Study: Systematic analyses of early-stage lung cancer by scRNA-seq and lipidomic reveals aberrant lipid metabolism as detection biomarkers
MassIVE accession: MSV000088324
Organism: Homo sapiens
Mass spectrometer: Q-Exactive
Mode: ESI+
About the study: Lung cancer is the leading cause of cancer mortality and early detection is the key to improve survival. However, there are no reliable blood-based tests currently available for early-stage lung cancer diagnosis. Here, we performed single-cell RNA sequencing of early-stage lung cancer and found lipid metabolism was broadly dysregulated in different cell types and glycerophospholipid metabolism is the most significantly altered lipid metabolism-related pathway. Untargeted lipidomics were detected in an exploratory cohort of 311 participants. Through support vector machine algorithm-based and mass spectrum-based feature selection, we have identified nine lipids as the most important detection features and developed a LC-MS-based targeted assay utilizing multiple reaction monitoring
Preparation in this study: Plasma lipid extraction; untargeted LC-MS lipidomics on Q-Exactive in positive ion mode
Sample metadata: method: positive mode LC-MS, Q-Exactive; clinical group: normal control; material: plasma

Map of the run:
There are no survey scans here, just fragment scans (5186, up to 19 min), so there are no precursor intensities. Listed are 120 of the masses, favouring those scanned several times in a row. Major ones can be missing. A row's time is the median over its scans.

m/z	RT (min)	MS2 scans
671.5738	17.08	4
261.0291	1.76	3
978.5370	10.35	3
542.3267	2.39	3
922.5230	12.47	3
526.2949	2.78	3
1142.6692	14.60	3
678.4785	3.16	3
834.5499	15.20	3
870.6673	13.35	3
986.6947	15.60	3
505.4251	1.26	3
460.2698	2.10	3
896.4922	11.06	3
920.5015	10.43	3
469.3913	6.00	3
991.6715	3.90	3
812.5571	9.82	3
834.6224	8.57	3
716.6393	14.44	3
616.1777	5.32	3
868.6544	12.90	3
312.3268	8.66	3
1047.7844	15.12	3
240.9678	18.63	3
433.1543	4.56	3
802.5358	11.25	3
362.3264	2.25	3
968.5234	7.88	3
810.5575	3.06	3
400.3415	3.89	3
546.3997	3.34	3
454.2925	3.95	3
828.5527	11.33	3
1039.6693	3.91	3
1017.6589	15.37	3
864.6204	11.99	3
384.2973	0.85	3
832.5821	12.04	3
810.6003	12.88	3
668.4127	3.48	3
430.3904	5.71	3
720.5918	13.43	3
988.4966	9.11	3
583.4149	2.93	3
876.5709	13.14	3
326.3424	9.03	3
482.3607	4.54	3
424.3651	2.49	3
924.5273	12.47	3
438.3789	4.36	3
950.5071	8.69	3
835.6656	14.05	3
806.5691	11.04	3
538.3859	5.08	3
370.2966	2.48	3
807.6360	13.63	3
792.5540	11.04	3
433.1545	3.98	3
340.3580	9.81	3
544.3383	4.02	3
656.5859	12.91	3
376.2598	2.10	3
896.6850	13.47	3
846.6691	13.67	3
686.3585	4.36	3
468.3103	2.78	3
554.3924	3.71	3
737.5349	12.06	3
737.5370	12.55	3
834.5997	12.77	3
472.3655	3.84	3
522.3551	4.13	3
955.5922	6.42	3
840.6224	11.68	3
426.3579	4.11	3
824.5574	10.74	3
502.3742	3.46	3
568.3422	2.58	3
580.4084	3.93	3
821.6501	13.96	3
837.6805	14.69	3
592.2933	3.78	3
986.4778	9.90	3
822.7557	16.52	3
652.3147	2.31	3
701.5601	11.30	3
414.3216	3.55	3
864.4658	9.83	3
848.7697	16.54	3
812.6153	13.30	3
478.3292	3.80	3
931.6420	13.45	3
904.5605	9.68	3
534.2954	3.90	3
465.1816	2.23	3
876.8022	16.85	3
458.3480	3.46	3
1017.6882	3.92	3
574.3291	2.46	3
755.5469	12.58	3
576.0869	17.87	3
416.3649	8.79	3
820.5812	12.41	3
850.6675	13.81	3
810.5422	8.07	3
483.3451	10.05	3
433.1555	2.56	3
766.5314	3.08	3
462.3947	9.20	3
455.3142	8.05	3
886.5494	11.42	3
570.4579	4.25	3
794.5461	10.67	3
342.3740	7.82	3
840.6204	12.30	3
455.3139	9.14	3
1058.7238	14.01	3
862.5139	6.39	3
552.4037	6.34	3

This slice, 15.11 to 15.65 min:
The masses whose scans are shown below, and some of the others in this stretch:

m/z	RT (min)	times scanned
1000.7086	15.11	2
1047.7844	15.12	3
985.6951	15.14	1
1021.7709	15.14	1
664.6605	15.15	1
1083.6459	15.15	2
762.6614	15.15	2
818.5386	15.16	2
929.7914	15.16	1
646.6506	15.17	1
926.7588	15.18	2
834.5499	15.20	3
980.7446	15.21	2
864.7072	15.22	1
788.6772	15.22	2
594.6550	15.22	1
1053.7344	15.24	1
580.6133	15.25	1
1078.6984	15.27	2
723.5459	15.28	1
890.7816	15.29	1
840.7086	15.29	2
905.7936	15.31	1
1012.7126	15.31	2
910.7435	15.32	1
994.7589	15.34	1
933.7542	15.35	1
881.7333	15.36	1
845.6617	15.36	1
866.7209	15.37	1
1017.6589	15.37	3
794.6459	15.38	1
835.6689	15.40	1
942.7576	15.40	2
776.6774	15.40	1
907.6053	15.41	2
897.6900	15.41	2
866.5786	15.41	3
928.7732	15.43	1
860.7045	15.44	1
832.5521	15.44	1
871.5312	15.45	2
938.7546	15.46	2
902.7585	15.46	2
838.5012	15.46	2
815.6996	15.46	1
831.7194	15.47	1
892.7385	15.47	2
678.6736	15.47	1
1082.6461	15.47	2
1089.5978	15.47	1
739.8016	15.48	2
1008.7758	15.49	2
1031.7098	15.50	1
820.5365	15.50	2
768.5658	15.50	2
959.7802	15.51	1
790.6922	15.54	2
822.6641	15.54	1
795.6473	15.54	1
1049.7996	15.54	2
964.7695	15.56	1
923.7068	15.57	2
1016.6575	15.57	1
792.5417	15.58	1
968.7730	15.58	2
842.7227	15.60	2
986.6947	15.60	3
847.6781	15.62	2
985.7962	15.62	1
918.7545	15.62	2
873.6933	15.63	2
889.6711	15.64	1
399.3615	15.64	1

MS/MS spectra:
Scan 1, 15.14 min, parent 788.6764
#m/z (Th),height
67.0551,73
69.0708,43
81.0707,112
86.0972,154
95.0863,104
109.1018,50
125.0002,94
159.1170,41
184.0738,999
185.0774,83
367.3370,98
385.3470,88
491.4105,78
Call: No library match. Formula: undetermined. By mass alone: 95.0863 C7H11+, 86.0972 C5H12N+, 81.0707 C6H9+, 67.0551 C5H7+.

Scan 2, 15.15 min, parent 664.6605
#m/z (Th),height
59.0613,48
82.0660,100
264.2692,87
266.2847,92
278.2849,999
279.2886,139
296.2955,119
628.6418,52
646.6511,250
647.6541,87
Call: Likely formula C43H85NO3 ([M+H]+, ion C43H86NO3+).
Peak assignments: 82.0660 C5H8N+; 264.2692 C18H34N+; 266.2847 C18H36N+; 278.2849 C19H36N+; 296.2955 C19H38NO+; 628.6418 C43H82NO+ (loss of 2 H2O); 646.6511 C43H84NO2+ (loss of H2O)

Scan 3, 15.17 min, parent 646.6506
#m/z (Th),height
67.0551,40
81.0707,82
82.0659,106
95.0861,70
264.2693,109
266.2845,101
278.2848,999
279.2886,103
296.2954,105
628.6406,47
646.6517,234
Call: Comes out with scan 2, and the two masses fit one molecule, C43H85NO3, as [M+H]+ there and [M+H-H2O]+ here. So this ion is probably C43H84NO2+.
Peak assignments: 67.0551 C5H7+; 81.0707 C6H9+; 82.0659 C5H8N+; 95.0861 C7H11+; 264.2693 C18H34N+; 266.2845 C18H36N+; 278.2848 C19H36N+; 296.2954 C19H38NO+; 628.6406 C43H82NO+ (loss of H2O); 646.6517 precursor

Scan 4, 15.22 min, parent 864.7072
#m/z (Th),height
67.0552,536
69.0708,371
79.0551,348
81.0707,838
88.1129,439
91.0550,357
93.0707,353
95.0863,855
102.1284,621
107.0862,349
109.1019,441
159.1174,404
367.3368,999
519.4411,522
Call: Ion formula probably C55H94NO6+.
Peak assignments: 67.0552 C5H7+; 69.0708 C5H9+; 79.0551 C6H7+; 81.0707 C6H9+; 91.0550 C7H7+; 93.0707 C7H9+; 95.0863 C7H11+; 107.0862 C8H11+; 109.1019 C8H13+; 159.1174 C12H15+; 367.3368 C27H43+; 519.4411 C33H59O4+

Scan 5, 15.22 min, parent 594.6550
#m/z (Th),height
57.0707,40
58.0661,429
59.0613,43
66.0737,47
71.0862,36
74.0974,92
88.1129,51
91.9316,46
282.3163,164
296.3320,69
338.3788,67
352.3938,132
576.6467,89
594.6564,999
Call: Ion formula C40H84NO+; adduct and structure open.
Peak assignments: 57.0707 C4H9+; 58.0661 C3H8N+; 71.0862 C5H11+; 74.0974 C4H12N+; 88.1129 C5H14N+; 282.3163 C19H40N+; 296.3320 C20H42N+; 338.3788 C23H48N+; 352.3938 C24H50N+; 576.6467 C40H82N+ (loss of H2O); 594.6564 precursor

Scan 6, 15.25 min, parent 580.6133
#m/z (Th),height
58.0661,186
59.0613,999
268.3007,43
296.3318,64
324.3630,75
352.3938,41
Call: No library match. Tentative formulas, best first: C37H78N3O+, score 0.19. By mass alone: 59.0613 C2H7N2+, 58.0661 C3H8N+.

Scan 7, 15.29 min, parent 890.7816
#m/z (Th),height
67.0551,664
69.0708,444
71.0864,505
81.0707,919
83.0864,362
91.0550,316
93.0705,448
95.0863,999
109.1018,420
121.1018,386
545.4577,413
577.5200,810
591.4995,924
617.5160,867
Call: Ion formula probably C55H104NO7+. A better scan would help confirm this.
Peak assignments: 67.0551 C5H7+; 69.0708 C5H9+; 71.0864 C5H11+; 81.0707 C6H9+; 83.0864 C6H11+; 91.0550 C7H7+; 93.0705 C7H9+; 95.0863 C7H11+; 109.1018 C8H13+; 121.1018 C9H13+; 545.4577 C35H61O4+; 577.5200 C37H69O4+; 591.4995 C37H67O5+; 617.5160 C39H69O5+

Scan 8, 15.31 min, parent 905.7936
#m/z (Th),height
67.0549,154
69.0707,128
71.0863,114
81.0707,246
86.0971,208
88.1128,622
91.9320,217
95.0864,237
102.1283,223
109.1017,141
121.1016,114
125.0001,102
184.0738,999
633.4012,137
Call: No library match. Formula: undetermined. By mass alone: 121.1016 C9H13+, 109.1017 C8H13+, 102.1283 C6H16N+, 95.0864 C7H11+, 88.1128 C5H14N+, 86.0971 C5H12N+, 81.0707 C6H9+, 71.0863 C5H11+, 69.0707 C5H9+, 67.0549 C5H7+.

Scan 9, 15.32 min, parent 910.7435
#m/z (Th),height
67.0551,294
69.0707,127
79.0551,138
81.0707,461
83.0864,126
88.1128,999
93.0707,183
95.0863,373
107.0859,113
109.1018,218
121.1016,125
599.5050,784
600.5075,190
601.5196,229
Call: Ion formula C57H100NO7+; adduct and structure open.
Peak assignments: 67.0551 C5H7+; 69.0707 C5H9+; 79.0551 C6H7+; 81.0707 C6H9+; 83.0864 C6H11+; 93.0707 C7H9+; 95.0863 C7H11+; 107.0859 C8H11+; 109.1018 C8H13+; 121.1016 C9H13+; 599.5050 C39H67O4+; 601.5196 C39H69O4+

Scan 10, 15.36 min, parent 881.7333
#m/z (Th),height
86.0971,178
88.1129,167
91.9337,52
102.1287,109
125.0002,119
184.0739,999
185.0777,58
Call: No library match. Formula: undetermined. By mass alone: 102.1287 C6H16N+, 88.1129 C5H14N+, 86.0971 C5H12N+.

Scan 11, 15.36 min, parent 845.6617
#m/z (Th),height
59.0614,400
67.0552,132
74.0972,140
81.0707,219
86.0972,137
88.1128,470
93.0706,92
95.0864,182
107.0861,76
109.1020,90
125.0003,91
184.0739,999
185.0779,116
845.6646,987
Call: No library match. Formula: undetermined. By mass alone: 109.1020 C8H13+, 107.0861 C8H11+, 95.0864 C7H11+, 93.0706 C7H9+, 88.1128 C5H14N+, 86.0972 C5H12N+, 81.0707 C6H9+, 74.0972 C4H12N+, 67.0552 C5H7+, 59.0614 C2H7N2+.

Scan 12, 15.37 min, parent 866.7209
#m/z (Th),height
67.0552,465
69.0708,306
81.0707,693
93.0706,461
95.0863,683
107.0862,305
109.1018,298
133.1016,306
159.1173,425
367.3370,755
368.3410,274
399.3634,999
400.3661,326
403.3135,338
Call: Ion formula C55H96NO6+; adduct and structure open. Likely class: Glycerolipids.
Peak assignments: 67.0552 C5H7+; 69.0708 C5H9+; 81.0707 C6H9+; 93.0706 C7H9+; 95.0863 C7H11+; 107.0862 C8H11+; 109.1018 C8H13+; 133.1016 C10H13+; 159.1173 C12H15+; 367.3370 C27H43+; 399.3634 C28H47O+

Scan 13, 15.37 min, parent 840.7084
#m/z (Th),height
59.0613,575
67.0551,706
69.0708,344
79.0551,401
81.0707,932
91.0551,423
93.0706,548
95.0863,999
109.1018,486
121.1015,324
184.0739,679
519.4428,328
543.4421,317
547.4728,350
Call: Formula only (level 4): ion C53H94NO6+; adduct uncertain.
Peak assignments: 67.0551 C5H7+; 69.0708 C5H9+; 79.0551 C6H7+; 81.0707 C6H9+; 91.0551 C7H7+; 93.0706 C7H9+; 95.0863 C7H11+; 109.1018 C8H13+; 121.1015 C9H13+; 519.4428 C33H59O4+; 543.4421 C35H59O4+; 547.4728 C35H63O4+

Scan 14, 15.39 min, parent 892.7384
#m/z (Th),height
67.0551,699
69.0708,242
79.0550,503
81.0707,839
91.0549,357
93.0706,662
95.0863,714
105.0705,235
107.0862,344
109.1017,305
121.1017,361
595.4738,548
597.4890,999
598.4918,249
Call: triacylglycerol; TG 54:8; C57H94O6; [M+NH4]+.
Peak assignments: 67.0551 C5H7+; 69.0708 C5H9+; 79.0550 C6H7+; 81.0707 C6H9+; 91.0549 C7H7+; 93.0706 C7H9+; 95.0863 C7H11+; 105.0705 C8H9+; 107.0862 C8H11+; 109.1017 C8H13+; 121.1017 C9H13+; 595.4738 C39H63O4+; 597.4890 C39H65O4+

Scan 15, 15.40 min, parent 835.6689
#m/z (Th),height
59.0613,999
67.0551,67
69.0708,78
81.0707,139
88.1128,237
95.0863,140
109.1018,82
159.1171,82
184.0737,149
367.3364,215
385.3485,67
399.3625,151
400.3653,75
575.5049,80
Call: Likely the lipid SM 42:2;O2 (C47H93N2O6P, [M+Na]+). This ion alone may not settle the call.
Peak assignments: 59.0613 C2H7N2+; 67.0551 C5H7+; 69.0708 C5H9+; 81.0707 C6H9+; 88.1128 C5H14N+; 95.0863 C7H11+; 109.1018 C8H13+; 159.1171 C12H15+

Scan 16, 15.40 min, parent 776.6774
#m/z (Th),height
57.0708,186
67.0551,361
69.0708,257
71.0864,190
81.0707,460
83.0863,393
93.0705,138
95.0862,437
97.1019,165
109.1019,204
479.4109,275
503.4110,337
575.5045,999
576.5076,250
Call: [M+NH4]+ of TG 45:3, C48H86O6 (rule-based lipid annotation).
Peak assignments: 57.0708 C4H9+; 67.0551 C5H7+; 69.0708 C5H9+; 71.0864 C5H11+; 81.0707 C6H9+; 83.0863 C6H11+; 93.0705 C7H9+; 95.0862 C7H11+; 97.1019 C7H13+; 109.1019 C8H13+; 479.4109 C30H55O4+; 503.4110 C32H55O4+; 575.5045 C37H67O4+

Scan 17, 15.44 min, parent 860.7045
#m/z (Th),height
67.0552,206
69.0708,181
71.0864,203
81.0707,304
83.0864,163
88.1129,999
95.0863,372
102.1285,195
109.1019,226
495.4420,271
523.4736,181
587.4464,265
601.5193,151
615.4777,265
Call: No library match. Formula: undetermined. By mass alone: 109.1019 C8H13+, 102.1285 C6H16N+, 95.0863 C7H11+, 88.1129 C5H14N+, 83.0864 C6H11+, 81.0707 C6H9+, 71.0864 C5H11+, 69.0708 C5H9+, 67.0552 C5H7+.

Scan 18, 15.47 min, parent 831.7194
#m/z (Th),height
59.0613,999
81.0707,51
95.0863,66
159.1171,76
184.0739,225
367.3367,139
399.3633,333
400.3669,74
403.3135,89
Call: Ion formula probably C51H95N2O6+. This ion alone may not settle the call.
Peak assignments: 59.0613 C2H7N2+; 81.0707 C6H9+; 95.0863 C7H11+; 159.1171 C12H15+; 403.3135 C28H39N2+

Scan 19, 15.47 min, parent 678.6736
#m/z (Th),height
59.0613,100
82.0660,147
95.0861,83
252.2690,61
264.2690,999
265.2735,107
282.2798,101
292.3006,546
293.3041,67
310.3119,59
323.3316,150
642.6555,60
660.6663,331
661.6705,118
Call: Cer 44:1;O2, C44H87NO3, [M+H]+; ceramide by its class-specific fragments.
Peak assignments: 82.0660 C5H8N+; 95.0861 C7H11+; 252.2690 C17H34N+; 264.2690 C18H34N+; 282.2798 C18H36NO+; 292.3006 C20H38N+; 310.3119 C20H40NO+; 323.3316 C22H43O+; 642.6555 C44H84NO+ (loss of 2 H2O); 660.6663 C44H86NO2+ (loss of H2O)

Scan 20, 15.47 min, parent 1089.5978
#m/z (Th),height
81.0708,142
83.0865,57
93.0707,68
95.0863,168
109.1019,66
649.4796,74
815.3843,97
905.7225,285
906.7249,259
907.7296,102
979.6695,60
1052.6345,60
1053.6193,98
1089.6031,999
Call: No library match. Formula: undetermined. By mass alone: 109.1019 C8H13+, 95.0863 C7H11+, 93.0707 C7H9+, 83.0865 C6H11+, 81.0708 C6H9+.

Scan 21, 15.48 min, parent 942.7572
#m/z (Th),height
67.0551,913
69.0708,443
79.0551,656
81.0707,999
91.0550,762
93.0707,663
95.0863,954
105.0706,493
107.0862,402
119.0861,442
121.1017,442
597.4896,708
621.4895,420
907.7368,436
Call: Ion formula probably C61H100NO6+. Likely class: Glycerolipids.
Peak assignments: 67.0551 C5H7+; 69.0708 C5H9+; 79.0551 C6H7+; 81.0707 C6H9+; 91.0550 C7H7+; 93.0707 C7H9+; 95.0863 C7H11+; 105.0706 C8H9+; 107.0862 C8H11+; 119.0861 C9H11+; 121.1017 C9H13+; 597.4896 C39H65O4+; 621.4895 C41H65O4+

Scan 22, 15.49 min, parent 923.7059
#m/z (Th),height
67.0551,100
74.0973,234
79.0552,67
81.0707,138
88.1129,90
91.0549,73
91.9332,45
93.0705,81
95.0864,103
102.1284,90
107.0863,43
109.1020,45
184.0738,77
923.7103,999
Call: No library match. Formula: undetermined. By mass alone: 109.1020 C8H13+, 107.0863 C8H11+, 102.1284 C6H16N+, 95.0864 C7H11+, 93.0705 C7H9+, 91.0549 C7H7+, 88.1129 C5H14N+, 81.0707 C6H9+, 79.0552 C6H7+, 74.0973 C4H12N+, 67.0551 C5H7+. Commonly read as 91.0549 (benzyl or tropylium), though other structures fit.

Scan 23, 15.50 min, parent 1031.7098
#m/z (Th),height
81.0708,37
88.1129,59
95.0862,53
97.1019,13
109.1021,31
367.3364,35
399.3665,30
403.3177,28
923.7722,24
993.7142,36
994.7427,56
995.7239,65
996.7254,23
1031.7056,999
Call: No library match. Formula: undetermined. By mass alone: 109.1021 C8H13+, 97.1019 C7H13+, 95.0862 C7H11+, 88.1129 C5H14N+, 81.0708 C6H9+.

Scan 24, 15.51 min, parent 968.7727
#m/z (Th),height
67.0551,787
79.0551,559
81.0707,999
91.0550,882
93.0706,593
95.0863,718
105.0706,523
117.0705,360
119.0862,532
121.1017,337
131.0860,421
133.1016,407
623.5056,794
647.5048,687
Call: [M+NH4]+ of TG 60:12, C63H98O6 (rule-based lipid annotation).
Peak assignments: 67.0551 C5H7+; 79.0551 C6H7+; 81.0707 C6H9+; 91.0550 C7H7+; 93.0706 C7H9+; 95.0863 C7H11+; 105.0706 C8H9+; 117.0705 C9H9+; 119.0862 C9H11+; 121.1017 C9H13+; 131.0860 C10H11+; 133.1016 C10H13+; 623.5056 C41H67O4+; 647.5048 C43H67O4+

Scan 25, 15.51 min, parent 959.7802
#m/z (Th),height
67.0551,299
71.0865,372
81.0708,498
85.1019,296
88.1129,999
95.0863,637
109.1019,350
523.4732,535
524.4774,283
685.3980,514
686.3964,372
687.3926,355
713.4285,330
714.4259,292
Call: Ion formula C61H103N2O6+; adduct and structure open. This ion alone may not settle the call.
Peak assignments: 67.0551 C5H7+; 71.0865 C5H11+; 81.0708 C6H9+; 85.1019 C6H13+; 88.1129 C5H14N+; 95.0863 C7H11+; 109.1019 C8H13+

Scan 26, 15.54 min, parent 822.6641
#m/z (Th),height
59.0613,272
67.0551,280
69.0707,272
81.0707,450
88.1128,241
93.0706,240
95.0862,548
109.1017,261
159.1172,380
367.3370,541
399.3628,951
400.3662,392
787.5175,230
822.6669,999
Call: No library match. Formula: undetermined. By mass alone: 109.1017 C8H13+, 95.0862 C7H11+, 93.0706 C7H9+, 88.1128 C5H14N+, 81.0707 C6H9+, 69.0707 C5H9+, 67.0551 C5H7+, 59.0613 C2H7N2+.

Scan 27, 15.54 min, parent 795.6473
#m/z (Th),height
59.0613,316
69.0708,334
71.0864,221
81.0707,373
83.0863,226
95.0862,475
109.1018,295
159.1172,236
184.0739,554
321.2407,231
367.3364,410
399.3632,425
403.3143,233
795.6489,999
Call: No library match. Formula: undetermined. By mass alone: 109.1018 C8H13+, 95.0862 C7H11+, 83.0863 C6H11+, 81.0707 C6H9+, 71.0864 C5H11+, 69.0708 C5H9+, 59.0613 C2H7N2+.

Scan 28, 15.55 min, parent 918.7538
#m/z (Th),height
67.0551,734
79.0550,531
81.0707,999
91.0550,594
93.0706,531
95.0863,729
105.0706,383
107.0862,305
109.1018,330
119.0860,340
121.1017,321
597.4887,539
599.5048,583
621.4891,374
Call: triacylglycerol; TG 56:9; C59H96O6; [M+NH4]+. Sum composition; the individual chains are not resolved.
Peak assignments: 67.0551 C5H7+; 79.0550 C6H7+; 81.0707 C6H9+; 91.0550 C7H7+; 93.0706 C7H9+; 95.0863 C7H11+; 105.0706 C8H9+; 107.0862 C8H11+; 109.1018 C8H13+; 119.0860 C9H11+; 121.1017 C9H13+; 597.4887 C39H65O4+; 599.5048 C39H67O4+; 621.4891 C41H65O4+

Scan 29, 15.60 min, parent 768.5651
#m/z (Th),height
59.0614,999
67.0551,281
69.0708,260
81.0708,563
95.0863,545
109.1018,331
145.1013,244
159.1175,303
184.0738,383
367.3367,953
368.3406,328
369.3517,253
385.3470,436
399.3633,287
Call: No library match. Formula: undetermined. By mass alone: 159.1175 C12H15+, 109.1018 C8H13+, 95.0863 C7H11+, 81.0708 C6H9+, 69.0708 C5H9+, 67.0551 C5H7+, 59.0614 C2H7N2+.

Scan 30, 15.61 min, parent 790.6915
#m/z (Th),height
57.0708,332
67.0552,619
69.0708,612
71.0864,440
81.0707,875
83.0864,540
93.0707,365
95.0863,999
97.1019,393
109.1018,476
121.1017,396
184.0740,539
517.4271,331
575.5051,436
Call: triacylglycerol; TG 46:3; C49H88O6; [M+NH4]+.
Peak assignments: 57.0708 C4H9+; 67.0552 C5H7+; 69.0708 C5H9+; 71.0864 C5H11+; 81.0707 C6H9+; 83.0864 C6H11+; 93.0707 C7H9+; 95.0863 C7H11+; 97.1019 C7H13+; 109.1018 C8H13+; 121.1017 C9H13+; 517.4271 C33H57O4+; 575.5051 C37H67O4+

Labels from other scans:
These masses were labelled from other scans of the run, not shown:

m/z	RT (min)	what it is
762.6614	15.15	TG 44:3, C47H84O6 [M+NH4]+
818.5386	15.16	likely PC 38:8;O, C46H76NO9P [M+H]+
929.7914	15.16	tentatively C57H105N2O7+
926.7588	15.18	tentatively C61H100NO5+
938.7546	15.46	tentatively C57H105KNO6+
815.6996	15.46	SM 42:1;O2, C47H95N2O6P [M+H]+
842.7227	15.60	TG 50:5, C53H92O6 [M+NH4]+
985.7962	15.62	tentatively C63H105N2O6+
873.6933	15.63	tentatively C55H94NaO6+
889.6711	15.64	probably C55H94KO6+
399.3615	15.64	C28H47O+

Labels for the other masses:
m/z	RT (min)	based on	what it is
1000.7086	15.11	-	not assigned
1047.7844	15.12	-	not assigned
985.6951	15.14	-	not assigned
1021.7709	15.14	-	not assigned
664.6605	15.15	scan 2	probably C43H85NO3 [M+H]+
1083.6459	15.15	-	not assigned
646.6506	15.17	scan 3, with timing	probably [M+H-H2O]+ of the molecule that gives 664.6605 (C43H85NO3)
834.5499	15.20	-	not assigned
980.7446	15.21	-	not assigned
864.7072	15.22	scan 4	tentatively C55H94NO6+
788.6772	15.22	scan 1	not assigned
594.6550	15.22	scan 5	C40H84NO+
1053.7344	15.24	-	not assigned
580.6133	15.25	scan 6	not assigned
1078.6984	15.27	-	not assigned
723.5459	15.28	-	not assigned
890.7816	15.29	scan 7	tentatively C55H104NO7+
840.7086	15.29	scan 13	C53H94NO6+
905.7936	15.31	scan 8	not assigned
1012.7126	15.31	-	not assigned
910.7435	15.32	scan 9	C57H100NO7+
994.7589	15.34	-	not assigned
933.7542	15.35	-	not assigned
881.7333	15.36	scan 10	not assigned
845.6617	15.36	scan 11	not assigned
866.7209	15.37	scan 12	C55H96NO6+
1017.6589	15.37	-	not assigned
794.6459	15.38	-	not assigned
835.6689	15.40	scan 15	likely SM 42:2;O2, C47H93N2O6P [M+Na]+
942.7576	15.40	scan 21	tentatively C61H100NO6+
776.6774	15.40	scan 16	TG 45:3, C48H86O6 [M+NH4]+
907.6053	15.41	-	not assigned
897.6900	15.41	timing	probably [M+Na]+ of the molecule that gives 892.7385 (TG 54:8)
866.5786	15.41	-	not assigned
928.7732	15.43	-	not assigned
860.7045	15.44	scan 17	not assigned
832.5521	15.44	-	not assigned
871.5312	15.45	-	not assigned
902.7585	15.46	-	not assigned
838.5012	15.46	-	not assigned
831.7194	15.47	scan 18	tentatively C51H95N2O6+
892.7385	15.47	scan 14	TG 54:8, C57H94O6 [M+NH4]+
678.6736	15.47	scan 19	Cer 44:1;O2, C44H87NO3 [M+H]+
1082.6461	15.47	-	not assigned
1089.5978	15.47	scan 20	not assigned
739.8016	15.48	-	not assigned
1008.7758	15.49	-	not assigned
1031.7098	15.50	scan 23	not assigned
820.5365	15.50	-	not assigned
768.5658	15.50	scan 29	not assigned
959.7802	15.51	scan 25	probably C61H103N2O6+
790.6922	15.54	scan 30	TG 46:3, C49H88O6 [M+NH4]+
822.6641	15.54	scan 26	not assigned
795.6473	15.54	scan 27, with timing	probably [M+Na]+ of the molecule that gives 790.6922 (TG 46:3)
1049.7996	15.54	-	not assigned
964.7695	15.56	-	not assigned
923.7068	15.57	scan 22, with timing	probably [M+Na]+ of the molecule that gives 918.7545 (TG 56:9)
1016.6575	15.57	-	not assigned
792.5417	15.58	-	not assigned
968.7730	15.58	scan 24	TG 60:12, C63H98O6 [M+NH4]+
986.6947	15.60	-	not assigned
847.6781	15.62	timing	probably [M+Na]+ of the molecule that gives 842.7227 (TG 50:5)
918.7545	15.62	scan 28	TG 56:9, C59H96O6 [M+NH4]+

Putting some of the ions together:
- At 15.15 min, 2 masses probably come from one molecule, C43H85NO3: 664.6605 [M+H]+ and 646.6506 [M+H-H2O]+.
- At 15.47 min, 2 masses probably come from one molecule, TG 54:8 (C57H94O6): 892.7385 [M+NH4]+ and 897.6900 [M+Na]+.
- At 15.54 min, 2 masses probably come from one molecule, TG 46:3 (C49H88O6): 790.6922 [M+NH4]+ and 795.6473 [M+Na]+.
- At 15.60 min, 2 masses probably come from one molecule, TG 50:5 (C53H92O6): 842.7227 [M+NH4]+ and 847.6781 [M+Na]+.
- At 15.62 min, 2 masses probably come from one molecule, TG 56:9 (C59H96O6): 918.7545 [M+NH4]+ and 923.7068 [M+Na]+.